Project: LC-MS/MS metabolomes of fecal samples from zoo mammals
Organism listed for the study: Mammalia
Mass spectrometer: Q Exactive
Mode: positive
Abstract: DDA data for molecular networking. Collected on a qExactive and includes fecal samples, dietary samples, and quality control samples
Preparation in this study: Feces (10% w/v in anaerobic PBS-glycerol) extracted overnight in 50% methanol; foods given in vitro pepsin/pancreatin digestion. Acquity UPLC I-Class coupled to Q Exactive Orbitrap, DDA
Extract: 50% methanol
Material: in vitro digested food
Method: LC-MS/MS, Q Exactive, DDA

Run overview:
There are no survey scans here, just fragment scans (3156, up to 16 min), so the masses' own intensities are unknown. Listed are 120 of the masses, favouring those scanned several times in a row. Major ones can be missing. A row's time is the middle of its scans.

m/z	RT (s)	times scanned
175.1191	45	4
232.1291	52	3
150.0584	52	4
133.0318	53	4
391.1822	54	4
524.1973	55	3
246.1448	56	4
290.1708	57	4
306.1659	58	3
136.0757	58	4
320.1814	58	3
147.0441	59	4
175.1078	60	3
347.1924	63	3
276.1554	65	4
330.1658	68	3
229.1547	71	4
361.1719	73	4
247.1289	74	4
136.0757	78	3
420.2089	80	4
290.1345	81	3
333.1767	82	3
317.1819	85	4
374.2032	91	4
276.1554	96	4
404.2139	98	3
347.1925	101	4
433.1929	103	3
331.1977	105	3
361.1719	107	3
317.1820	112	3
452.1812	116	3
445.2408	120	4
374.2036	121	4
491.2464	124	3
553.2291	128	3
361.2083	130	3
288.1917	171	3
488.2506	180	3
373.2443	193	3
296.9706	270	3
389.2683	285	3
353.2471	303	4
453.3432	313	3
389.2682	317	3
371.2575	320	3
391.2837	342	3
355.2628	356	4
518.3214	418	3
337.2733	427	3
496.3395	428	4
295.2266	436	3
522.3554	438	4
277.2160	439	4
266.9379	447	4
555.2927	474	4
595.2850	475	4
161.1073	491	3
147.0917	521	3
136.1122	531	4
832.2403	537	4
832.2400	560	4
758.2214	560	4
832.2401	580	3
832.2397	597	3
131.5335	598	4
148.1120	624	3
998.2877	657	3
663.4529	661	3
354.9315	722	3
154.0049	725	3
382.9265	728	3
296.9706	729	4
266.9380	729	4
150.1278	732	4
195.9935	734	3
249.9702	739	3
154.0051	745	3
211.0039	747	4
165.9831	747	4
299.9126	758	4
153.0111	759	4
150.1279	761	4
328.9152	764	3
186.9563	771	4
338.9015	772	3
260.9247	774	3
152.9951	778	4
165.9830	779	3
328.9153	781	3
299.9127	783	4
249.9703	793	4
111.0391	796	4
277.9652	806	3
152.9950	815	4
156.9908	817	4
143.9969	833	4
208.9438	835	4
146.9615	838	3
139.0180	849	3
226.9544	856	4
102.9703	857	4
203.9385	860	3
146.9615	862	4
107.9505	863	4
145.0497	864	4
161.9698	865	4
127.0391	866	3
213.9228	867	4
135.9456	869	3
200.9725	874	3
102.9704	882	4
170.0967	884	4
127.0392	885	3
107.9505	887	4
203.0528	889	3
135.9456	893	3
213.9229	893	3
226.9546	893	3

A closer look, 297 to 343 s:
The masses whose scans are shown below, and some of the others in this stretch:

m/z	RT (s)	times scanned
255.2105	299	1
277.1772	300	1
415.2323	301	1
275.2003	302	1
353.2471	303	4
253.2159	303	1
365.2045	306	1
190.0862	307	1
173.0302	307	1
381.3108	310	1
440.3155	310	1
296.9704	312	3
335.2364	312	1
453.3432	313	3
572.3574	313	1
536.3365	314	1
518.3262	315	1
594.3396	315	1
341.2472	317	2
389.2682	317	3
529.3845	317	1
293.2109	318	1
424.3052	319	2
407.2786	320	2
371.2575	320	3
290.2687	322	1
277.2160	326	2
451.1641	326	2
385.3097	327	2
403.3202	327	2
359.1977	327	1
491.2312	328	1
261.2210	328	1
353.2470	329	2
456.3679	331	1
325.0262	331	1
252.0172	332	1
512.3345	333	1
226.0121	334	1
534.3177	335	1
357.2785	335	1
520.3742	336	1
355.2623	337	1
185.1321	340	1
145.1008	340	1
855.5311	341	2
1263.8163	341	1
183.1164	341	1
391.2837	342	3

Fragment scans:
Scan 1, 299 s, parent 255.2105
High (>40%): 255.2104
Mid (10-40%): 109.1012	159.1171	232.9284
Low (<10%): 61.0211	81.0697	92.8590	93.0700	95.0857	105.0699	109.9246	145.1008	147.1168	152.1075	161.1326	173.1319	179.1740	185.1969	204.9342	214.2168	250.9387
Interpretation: Composition C19H27+; not identified further. Estimated probability 0.91.
Peaks: m/z 81.0697 C6H9+; m/z 93.0700 C7H9+; m/z 95.0857 C7H11+; m/z 105.0699 C8H9+; m/z 109.1012 C8H13+; m/z 145.1008 C11H13+; m/z 147.1168 C11H15+; m/z 159.1171 C12H15+; m/z 161.1326 C12H17+; m/z 173.1319 C13H17+; m/z 255.2104 C19H27+ precursor

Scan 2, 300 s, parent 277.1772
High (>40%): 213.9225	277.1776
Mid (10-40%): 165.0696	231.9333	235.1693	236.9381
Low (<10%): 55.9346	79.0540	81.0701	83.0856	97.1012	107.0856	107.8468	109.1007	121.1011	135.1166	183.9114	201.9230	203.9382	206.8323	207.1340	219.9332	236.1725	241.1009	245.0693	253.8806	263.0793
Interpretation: By mass alone: 135.1166 C10H15+, 121.1011 C9H13+, 107.0856 C8H11+, 83.0856 C6H11+, 81.0701 C6H9+. Formula: undetermined. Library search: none.

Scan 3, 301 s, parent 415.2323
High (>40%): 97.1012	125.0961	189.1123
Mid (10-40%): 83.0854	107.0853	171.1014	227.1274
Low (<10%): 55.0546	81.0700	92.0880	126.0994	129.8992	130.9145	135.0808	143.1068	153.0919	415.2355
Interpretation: Composition C21H35O8+; not identified further. Estimated probability 0.94.
Peaks: m/z 55.0546 C4H7+; m/z 83.0854 C6H11+; m/z 97.1012 C7H13+; m/z 107.0853 C8H11+; m/z 125.0961 C8H13O+; m/z 135.0808 C9H11O+; m/z 153.0919 C9H13O2+; m/z 171.1014 C9H15O3+; m/z 189.1123 C9H17O4+; m/z 227.1274 C12H19O4+; m/z 415.2355 C21H35O8+ precursor

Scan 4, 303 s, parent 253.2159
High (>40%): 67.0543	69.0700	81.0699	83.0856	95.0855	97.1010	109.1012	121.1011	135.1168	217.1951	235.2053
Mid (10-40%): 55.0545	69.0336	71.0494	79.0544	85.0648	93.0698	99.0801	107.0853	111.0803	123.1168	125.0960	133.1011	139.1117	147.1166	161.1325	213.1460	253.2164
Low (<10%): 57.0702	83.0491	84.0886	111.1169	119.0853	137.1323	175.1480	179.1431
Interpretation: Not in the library, but it fragments like FA 18:2;O offset by -44.0262 = -C2H4O. Formula C16H28O2, [M+H]+. The link is tentative.
Peaks: m/z 55.0545 C4H7+; m/z 57.0702 C4H9+; m/z 67.0543 C5H7+; m/z 69.0336 C4H5O+; m/z 69.0700 C5H9+; m/z 71.0494 C4H7O+; m/z 79.0544 C6H7+; m/z 81.0699 C6H9+; m/z 83.0491 C5H7O+; m/z 83.0856 C6H11+; m/z 85.0648 C5H9O+; m/z 93.0698 C7H9+; m/z 95.0855 C7H11+; m/z 97.1010 C7H13+; m/z 99.0801 C6H11O+; m/z 107.0853 C8H11+; m/z 109.1012 C8H13+; m/z 111.0803 C7H11O+; m/z 111.1169 C8H15+; m/z 119.0853 C9H11+; m/z 121.1011 C9H13+; m/z 123.1168 C9H15+; m/z 125.0960 C8H13O+; m/z 133.1011 C10H13+; m/z 135.1168 C10H15+; m/z 137.1323 C10H17+; m/z 139.1117 C9H15O+; m/z 217.1951 C16H25+; m/z 235.2053 C16H27O+; m/z 253.2164 C16H29O2+ precursor

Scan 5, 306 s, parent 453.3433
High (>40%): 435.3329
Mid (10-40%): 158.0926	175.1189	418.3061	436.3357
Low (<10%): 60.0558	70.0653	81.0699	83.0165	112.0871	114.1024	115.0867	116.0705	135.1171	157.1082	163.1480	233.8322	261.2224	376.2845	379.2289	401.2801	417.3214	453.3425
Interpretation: Likely formula C24H44N4O4 ([M+H]+, ion C24H45N4O4+). Estimated probability 0.97.
Peaks: m/z 70.0653 C4H8N+; m/z 112.0871 C5H10N3+; m/z 115.0867 C5H11N2O+; m/z 116.0705 C5H10NO2+; m/z 158.0926 C6H12N3O2+; m/z 175.1189 C6H15N4O2+; m/z 376.2845 C23H38NO3+; m/z 418.3061 C24H40N3O3+; m/z 435.3329 C24H43N4O3+; m/z 453.3425 C24H45N4O4+ precursor

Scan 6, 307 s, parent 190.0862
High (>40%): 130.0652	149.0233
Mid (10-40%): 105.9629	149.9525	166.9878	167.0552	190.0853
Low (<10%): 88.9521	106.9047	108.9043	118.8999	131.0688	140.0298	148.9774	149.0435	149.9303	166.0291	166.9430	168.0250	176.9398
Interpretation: Likely formula C11H11NO2 ([M+H]+, ion C11H12NO2+). Some main peaks are unassigned, so the spectrum may be mixed.

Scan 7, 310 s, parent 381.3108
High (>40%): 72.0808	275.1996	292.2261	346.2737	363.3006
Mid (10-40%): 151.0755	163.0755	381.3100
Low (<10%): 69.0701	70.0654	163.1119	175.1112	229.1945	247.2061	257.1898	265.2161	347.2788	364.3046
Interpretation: Likely formula C22H40N2O3 ([M+H]+, ion C22H41N2O3+). Estimated probability 0.94.
Peaks: m/z 69.0701 C5H9+; m/z 72.0808 C4H10N+; m/z 151.0755 C9H11O2+; m/z 163.0755 C10H11O2+; m/z 163.1119 C11H15O+; m/z 175.1112 C12H15O+; m/z 247.2061 C17H27O+; m/z 265.2161 C17H29O2+; m/z 292.2261 C18H30NO2+; m/z 346.2737 C22H36NO2+; m/z 363.3006 C22H39N2O2+; m/z 381.3100 C22H41N2O3+ precursor

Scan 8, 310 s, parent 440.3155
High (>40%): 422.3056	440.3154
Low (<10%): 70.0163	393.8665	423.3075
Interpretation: Composition C28H42NO3+; not identified further. Estimated probability 0.98.
Peaks: m/z 422.3056 C28H40NO2+; m/z 440.3154 C28H42NO3+ precursor

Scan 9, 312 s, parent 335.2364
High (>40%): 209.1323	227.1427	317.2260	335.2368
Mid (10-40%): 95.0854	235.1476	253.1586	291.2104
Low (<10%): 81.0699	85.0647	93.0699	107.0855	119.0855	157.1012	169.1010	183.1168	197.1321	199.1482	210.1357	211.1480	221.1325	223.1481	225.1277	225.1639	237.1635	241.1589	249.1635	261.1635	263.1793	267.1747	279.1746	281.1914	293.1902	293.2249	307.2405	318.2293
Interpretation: Best ion formula, uncertain: C24H31O+. May be an in-source fragment. Estimated probability 0.85.
Peaks: m/z 81.0699 C6H9+; m/z 85.0647 C5H9O+; m/z 93.0699 C7H9+; m/z 95.0854 C7H11+; m/z 119.0855 C9H11+; m/z 157.1012 C12H13+; m/z 169.1010 C13H13+; m/z 183.1168 C14H15+; m/z 199.1482 C15H19+; m/z 209.1323 C16H17+; m/z 211.1480 C16H19+; m/z 223.1481 C17H19+; m/z 225.1639 C17H21+; m/z 227.1427 C16H19O+; m/z 235.1476 C18H19+; m/z 237.1635 C18H21+; m/z 241.1589 C17H21O+; m/z 249.1635 C19H21+; m/z 253.1586 C18H21O+; m/z 261.1635 C20H21+; m/z 263.1793 C20H23+; m/z 267.1747 C19H23O+; m/z 279.1746 C20H23O+; m/z 291.2104 C22H27+; m/z 293.1902 C21H25O+; m/z 317.2260 C24H29+; m/z 335.2368 C24H31O+ precursor

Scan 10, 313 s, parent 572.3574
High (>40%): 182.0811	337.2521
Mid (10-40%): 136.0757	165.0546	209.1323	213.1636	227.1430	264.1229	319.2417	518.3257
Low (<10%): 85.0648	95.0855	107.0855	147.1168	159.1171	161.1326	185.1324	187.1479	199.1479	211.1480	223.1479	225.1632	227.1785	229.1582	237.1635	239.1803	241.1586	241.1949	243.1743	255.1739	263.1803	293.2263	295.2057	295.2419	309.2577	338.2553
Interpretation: Putatively Tyr-CA (C33H49NO7, [M+H]+): CC(CCC(=O)NC(Cc1ccc(O)cc1)C(=O)O)C1CCC2C3C(O)CC4CC(O)CCC4(C)C3CC(O)C12C.
Peaks: m/z 107.0855 C8H11+; m/z 136.0757 C8H10NO+ tyrosine immonium; m/z 147.1168 C11H15+; m/z 159.1171 C12H15+; m/z 161.1326 C12H17+; m/z 165.0546 C9H9O3+ (piece *C(Cc1ccc(O)cc1)C(=O)O); m/z 182.0811 C9H12NO3+ (piece *NC(Cc1ccc(O)cc1)C(=O)O); m/z 185.1324 C14H17+; m/z 199.1479 C15H19+; m/z 209.1323 C16H17+; m/z 211.1480 C16H19+; m/z 213.1636 C16H21+; m/z 223.1479 C17H19+; m/z 225.1632 C17H21+; m/z 227.1430 C16H19O+; m/z 227.1785 C17H23+; m/z 229.1582 C16H21O+; m/z 237.1635 C18H21+; m/z 239.1803 C18H23+; m/z 241.1586 C17H21O+; m/z 241.1949 C18H25+; m/z 243.1743 C17H23O+; m/z 255.1739 C18H23O+; m/z 264.1229 C14H18NO4+ (piece *C(C)CCC(=O)NC(Cc1ccc(O)cc1)C(=O)O); m/z 293.2263 C22H29+; m/z 295.2057 C21H27O+; m/z 295.2419 C22H31+; m/z 309.2577 C23H33+; m/z 319.2417 C24H31+; m/z 337.2521 C24H33O+; m/z 518.3257 C33H44NO4+

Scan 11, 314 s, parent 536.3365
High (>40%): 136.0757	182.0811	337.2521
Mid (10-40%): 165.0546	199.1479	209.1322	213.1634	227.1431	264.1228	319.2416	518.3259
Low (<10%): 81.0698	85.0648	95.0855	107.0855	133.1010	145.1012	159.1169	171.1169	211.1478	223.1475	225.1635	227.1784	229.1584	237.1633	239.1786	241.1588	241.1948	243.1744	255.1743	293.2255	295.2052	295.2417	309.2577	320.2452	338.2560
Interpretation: Appears at about the same time as scan 10, and together they fit one molecule, C33H49NO7, as [M+H]+ there and [M+H-2H2O]+ here. Tyr-CA, C33H49NO7, [M+H-2H2O]+, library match (level 2). SMILES CC(CCC(=O)NC(Cc1ccc(O)cc1)C(=O)O)C1CCC2C3C(O)CC4CC(O)CCC4(C)C3CC(O)C12C.
Peaks: m/z 136.0757 C8H10NO+ tyrosine immonium; m/z 145.1012 C11H13+; m/z 159.1169 C12H15+; m/z 165.0546 C9H9O3+ (piece *C(Cc1ccc(O)cc1)C(=O)O); m/z 171.1169 C13H15+; m/z 182.0811 C9H12NO3+ (piece *NC(Cc1ccc(O)cc1)C(=O)O); m/z 199.1479 C15H19+; m/z 209.1322 C16H17+; m/z 211.1478 C16H19+; m/z 213.1634 C16H21+; m/z 223.1475 C17H19+; m/z 225.1635 C17H21+; m/z 227.1431 C16H19O+; m/z 227.1784 C17H23+; m/z 229.1584 C16H21O+; m/z 237.1633 C18H21+; m/z 241.1948 C18H25+; m/z 243.1744 C17H23O+; m/z 255.1743 C18H23O+; m/z 264.1228 C14H18NO4+ (piece *C(C)CCC(=O)NC(Cc1ccc(O)cc1)C(=O)O); m/z 293.2255 C22H29+; m/z 295.2052 C21H27O+; m/z 295.2417 C22H31+; m/z 309.2577 C23H33+; m/z 319.2416 C24H31+; m/z 337.2521 C24H33O+; m/z 518.3259 C33H44NO4+

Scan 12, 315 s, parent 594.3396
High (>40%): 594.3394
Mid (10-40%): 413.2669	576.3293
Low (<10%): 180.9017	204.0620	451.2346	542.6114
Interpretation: Comes out with scan 10, and the two masses fit one molecule, C33H49NO7, as [M+H]+ there and [M+Na]+ here. [M+Na]+ of C33H49NO7; probably Tyr-CA, CC(CCC(=O)NC(Cc1ccc(O)cc1)C(=O)O)C1CCC2C3C(O)CC4CC(O)CCC4(C)C3CC(O)C12C or a near isomer. Estimated probability 0.86. Class: Steroids and steroid derivatives.
Peaks: m/z 413.2669 C24H38NaO4+; m/z 576.3293 C33H47NNaO6+; m/z 594.3394 C33H49NNaO7+ precursor

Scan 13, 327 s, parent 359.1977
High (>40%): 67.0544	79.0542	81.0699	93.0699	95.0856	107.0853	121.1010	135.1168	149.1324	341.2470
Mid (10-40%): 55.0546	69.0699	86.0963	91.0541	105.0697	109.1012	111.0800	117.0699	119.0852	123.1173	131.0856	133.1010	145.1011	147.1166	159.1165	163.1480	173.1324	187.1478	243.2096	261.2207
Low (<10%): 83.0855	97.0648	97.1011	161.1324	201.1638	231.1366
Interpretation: Neutral losses: H3PO4 to 261.2207. By mass alone: 173.1324 C13H17+, 163.1480 C12H19+, 161.1324 C12H17+, 159.1165 C12H15+, 149.1324 C11H17+, 147.1166 C11H15+, 145.1011 C11H13+, 135.1168 C10H15+, 133.1010 C10H13+, 131.0856 C10H11+, 123.1173 C9H15+, 121.1010 C9H13+, 119.0852 C9H11+, 117.0699 C9H9+, 111.0800 C7H11O+, 109.1012 C8H13+, 107.0853 C8H11+, 105.0697 C8H9+, 97.1011 C7H13+, 97.0648 C6H9O+, 95.0856 C7H11+, 93.0699 C7H9+, 91.0541 C7H7+, 86.0963 C5H12N+, 83.0855 C6H11+, 81.0699 C6H9+, 79.0542 C6H7+, 69.0699 C5H9+, 67.0544 C5H7+, 55.0546 C4H7+. Formula: undetermined. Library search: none.

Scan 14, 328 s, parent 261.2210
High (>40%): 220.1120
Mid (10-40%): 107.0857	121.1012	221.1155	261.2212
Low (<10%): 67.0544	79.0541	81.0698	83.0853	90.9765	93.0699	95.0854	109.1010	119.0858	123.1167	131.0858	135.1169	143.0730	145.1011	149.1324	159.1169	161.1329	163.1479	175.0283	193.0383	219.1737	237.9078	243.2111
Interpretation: Composition C18H29O+; not identified further. Some main peaks are unassigned, so the spectrum may be mixed.

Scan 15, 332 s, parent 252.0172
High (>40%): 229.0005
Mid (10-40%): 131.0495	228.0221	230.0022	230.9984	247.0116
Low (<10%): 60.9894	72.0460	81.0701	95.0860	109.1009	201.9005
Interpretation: Formula: undetermined. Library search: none.

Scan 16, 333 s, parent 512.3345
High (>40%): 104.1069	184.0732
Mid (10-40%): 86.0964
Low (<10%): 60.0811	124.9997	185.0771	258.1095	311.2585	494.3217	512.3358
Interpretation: Tentatively the lipid LPC 16:0;O (C24H50NO8P, [M+H]+). Estimated probability 0.99.
Peaks: m/z 86.0964 C5H12N+; m/z 104.1069 C5H14NO+; m/z 184.0732 C5H15NO4P+; m/z 512.3358 C24H51NO8P+ precursor

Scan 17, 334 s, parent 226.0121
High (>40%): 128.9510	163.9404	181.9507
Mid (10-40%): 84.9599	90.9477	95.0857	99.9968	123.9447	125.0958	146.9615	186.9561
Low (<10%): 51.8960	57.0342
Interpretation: Reads as inorganic or metal-containing ion. Estimated probability 0.65.

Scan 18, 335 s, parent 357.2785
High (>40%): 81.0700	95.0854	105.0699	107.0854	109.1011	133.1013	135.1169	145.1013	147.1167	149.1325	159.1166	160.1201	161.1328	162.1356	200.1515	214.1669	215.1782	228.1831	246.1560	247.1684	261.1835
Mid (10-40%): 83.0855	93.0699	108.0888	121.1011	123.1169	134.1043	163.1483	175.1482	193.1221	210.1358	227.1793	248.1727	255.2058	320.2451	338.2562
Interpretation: By mass alone: 163.1483 C12H19+, 161.1328 C12H17+, 159.1166 C12H15+, 149.1325 C11H17+, 147.1167 C11H15+, 145.1013 C11H13+, 135.1169 C10H15+, 133.1013 C10H13+, 123.1169 C9H15+, 121.1011 C9H13+, 109.1011 C8H13+, 107.0854 C8H11+, 105.0699 C8H9+, 95.0854 C7H11+, 93.0699 C7H9+, 83.0855 C6H11+, 81.0700 C6H9+. Formula: undetermined. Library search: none.

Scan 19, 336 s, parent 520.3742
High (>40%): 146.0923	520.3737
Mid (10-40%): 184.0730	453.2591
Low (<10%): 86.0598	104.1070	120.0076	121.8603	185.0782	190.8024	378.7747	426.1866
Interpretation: By mass alone: 146.0923 C5H12N3O2+, 104.1070 C5H14NO+. Formula: undetermined. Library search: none.

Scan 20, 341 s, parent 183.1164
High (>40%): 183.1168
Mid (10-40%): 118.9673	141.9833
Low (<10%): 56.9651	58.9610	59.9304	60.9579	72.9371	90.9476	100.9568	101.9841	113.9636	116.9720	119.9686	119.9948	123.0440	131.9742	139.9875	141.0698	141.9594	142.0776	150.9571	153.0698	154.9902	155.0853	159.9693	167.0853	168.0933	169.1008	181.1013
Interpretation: Composition C14H15+; not identified further. May be an in-source fragment.

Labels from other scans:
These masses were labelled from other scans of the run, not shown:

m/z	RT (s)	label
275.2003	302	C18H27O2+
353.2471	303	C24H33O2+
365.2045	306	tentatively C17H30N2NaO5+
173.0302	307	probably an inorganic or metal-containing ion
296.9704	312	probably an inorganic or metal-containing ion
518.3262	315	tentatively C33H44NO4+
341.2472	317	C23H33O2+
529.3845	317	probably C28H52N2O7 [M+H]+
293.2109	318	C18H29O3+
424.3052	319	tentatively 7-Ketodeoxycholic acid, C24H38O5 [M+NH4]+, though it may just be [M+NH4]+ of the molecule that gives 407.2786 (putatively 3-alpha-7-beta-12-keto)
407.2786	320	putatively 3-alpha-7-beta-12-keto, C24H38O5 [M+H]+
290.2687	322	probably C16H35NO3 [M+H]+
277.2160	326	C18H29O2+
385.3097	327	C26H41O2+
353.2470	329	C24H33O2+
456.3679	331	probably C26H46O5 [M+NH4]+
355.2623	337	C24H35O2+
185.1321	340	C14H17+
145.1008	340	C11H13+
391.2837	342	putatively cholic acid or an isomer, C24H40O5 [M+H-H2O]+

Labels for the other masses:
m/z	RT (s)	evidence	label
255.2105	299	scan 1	C19H27+
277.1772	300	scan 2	unknown
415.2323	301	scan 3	C21H35O8+
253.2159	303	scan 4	probably C16H28O2 [M+H]+
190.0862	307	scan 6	probably C11H11NO2 [M+H]+ (the spectrum may be mixed)
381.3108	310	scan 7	probably C22H40N2O3 [M+H]+
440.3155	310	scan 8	C28H42NO3+
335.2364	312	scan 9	tentatively C24H31O+
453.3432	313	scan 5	probably C24H44N4O4 [M+H]+
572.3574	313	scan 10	putatively Tyr-CA, C33H49NO7 [M+H]+
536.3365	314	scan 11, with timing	probably [M+H-2H2O]+ of the molecule that gives 572.3574 (putatively Tyr-CA)
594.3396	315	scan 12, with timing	probably [M+Na]+ of the molecule that gives 572.3574 (putatively Tyr-CA)
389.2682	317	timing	probably [M+H-H2O]+ of the molecule that gives 407.2786 (putatively 3-alpha-7-beta-12-keto)
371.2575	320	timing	probably [M+H-2H2O]+ of the molecule that gives 407.2786 (putatively 3-alpha-7-beta-12-keto)
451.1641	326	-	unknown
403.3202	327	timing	probably [M+H-2H2O]+ of the molecule that gives 456.3679 (C26H46O5)
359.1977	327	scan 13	unknown
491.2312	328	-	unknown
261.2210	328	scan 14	probably C18H29O+ (the spectrum may be mixed)
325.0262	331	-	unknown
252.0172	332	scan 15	unknown
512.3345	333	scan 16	tentatively LPC 16:0;O, C24H50NO8P [M+H]+
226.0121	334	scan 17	probably an inorganic or metal-containing ion
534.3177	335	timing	probably [M+Na]+ of the molecule that gives 512.3345 (tentatively LPC 16:0;O)
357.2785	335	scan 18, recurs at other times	unknown (perhaps background, or a peak's tail)
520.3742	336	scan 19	unknown
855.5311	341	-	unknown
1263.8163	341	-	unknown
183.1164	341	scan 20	probably C14H15+

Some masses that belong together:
- At 313 s, 3 masses probably come from one molecule, putatively Tyr-CA (C33H49NO7): 572.3574 [M+H]+, 594.3396 [M+Na]+ and 536.3365 [M+H-2H2O]+.
- At 320 s, 3 masses probably come from one molecule, putatively 3-alpha-7-beta-12-keto (C24H38O5): 407.2786 [M+H]+, 389.2682 [M+H-H2O]+ and 371.2575 [M+H-2H2O]+.
- At 331 s, 2 masses probably come from one molecule, C26H46O5: 456.3679 [M+NH4]+ and 403.3202 [M+H-2H2O]+.
- At 333 s, 2 masses probably come from one molecule, tentatively LPC 16:0;O (C24H50NO8P): 512.3345 [M+H]+ and 534.3177 [M+Na]+.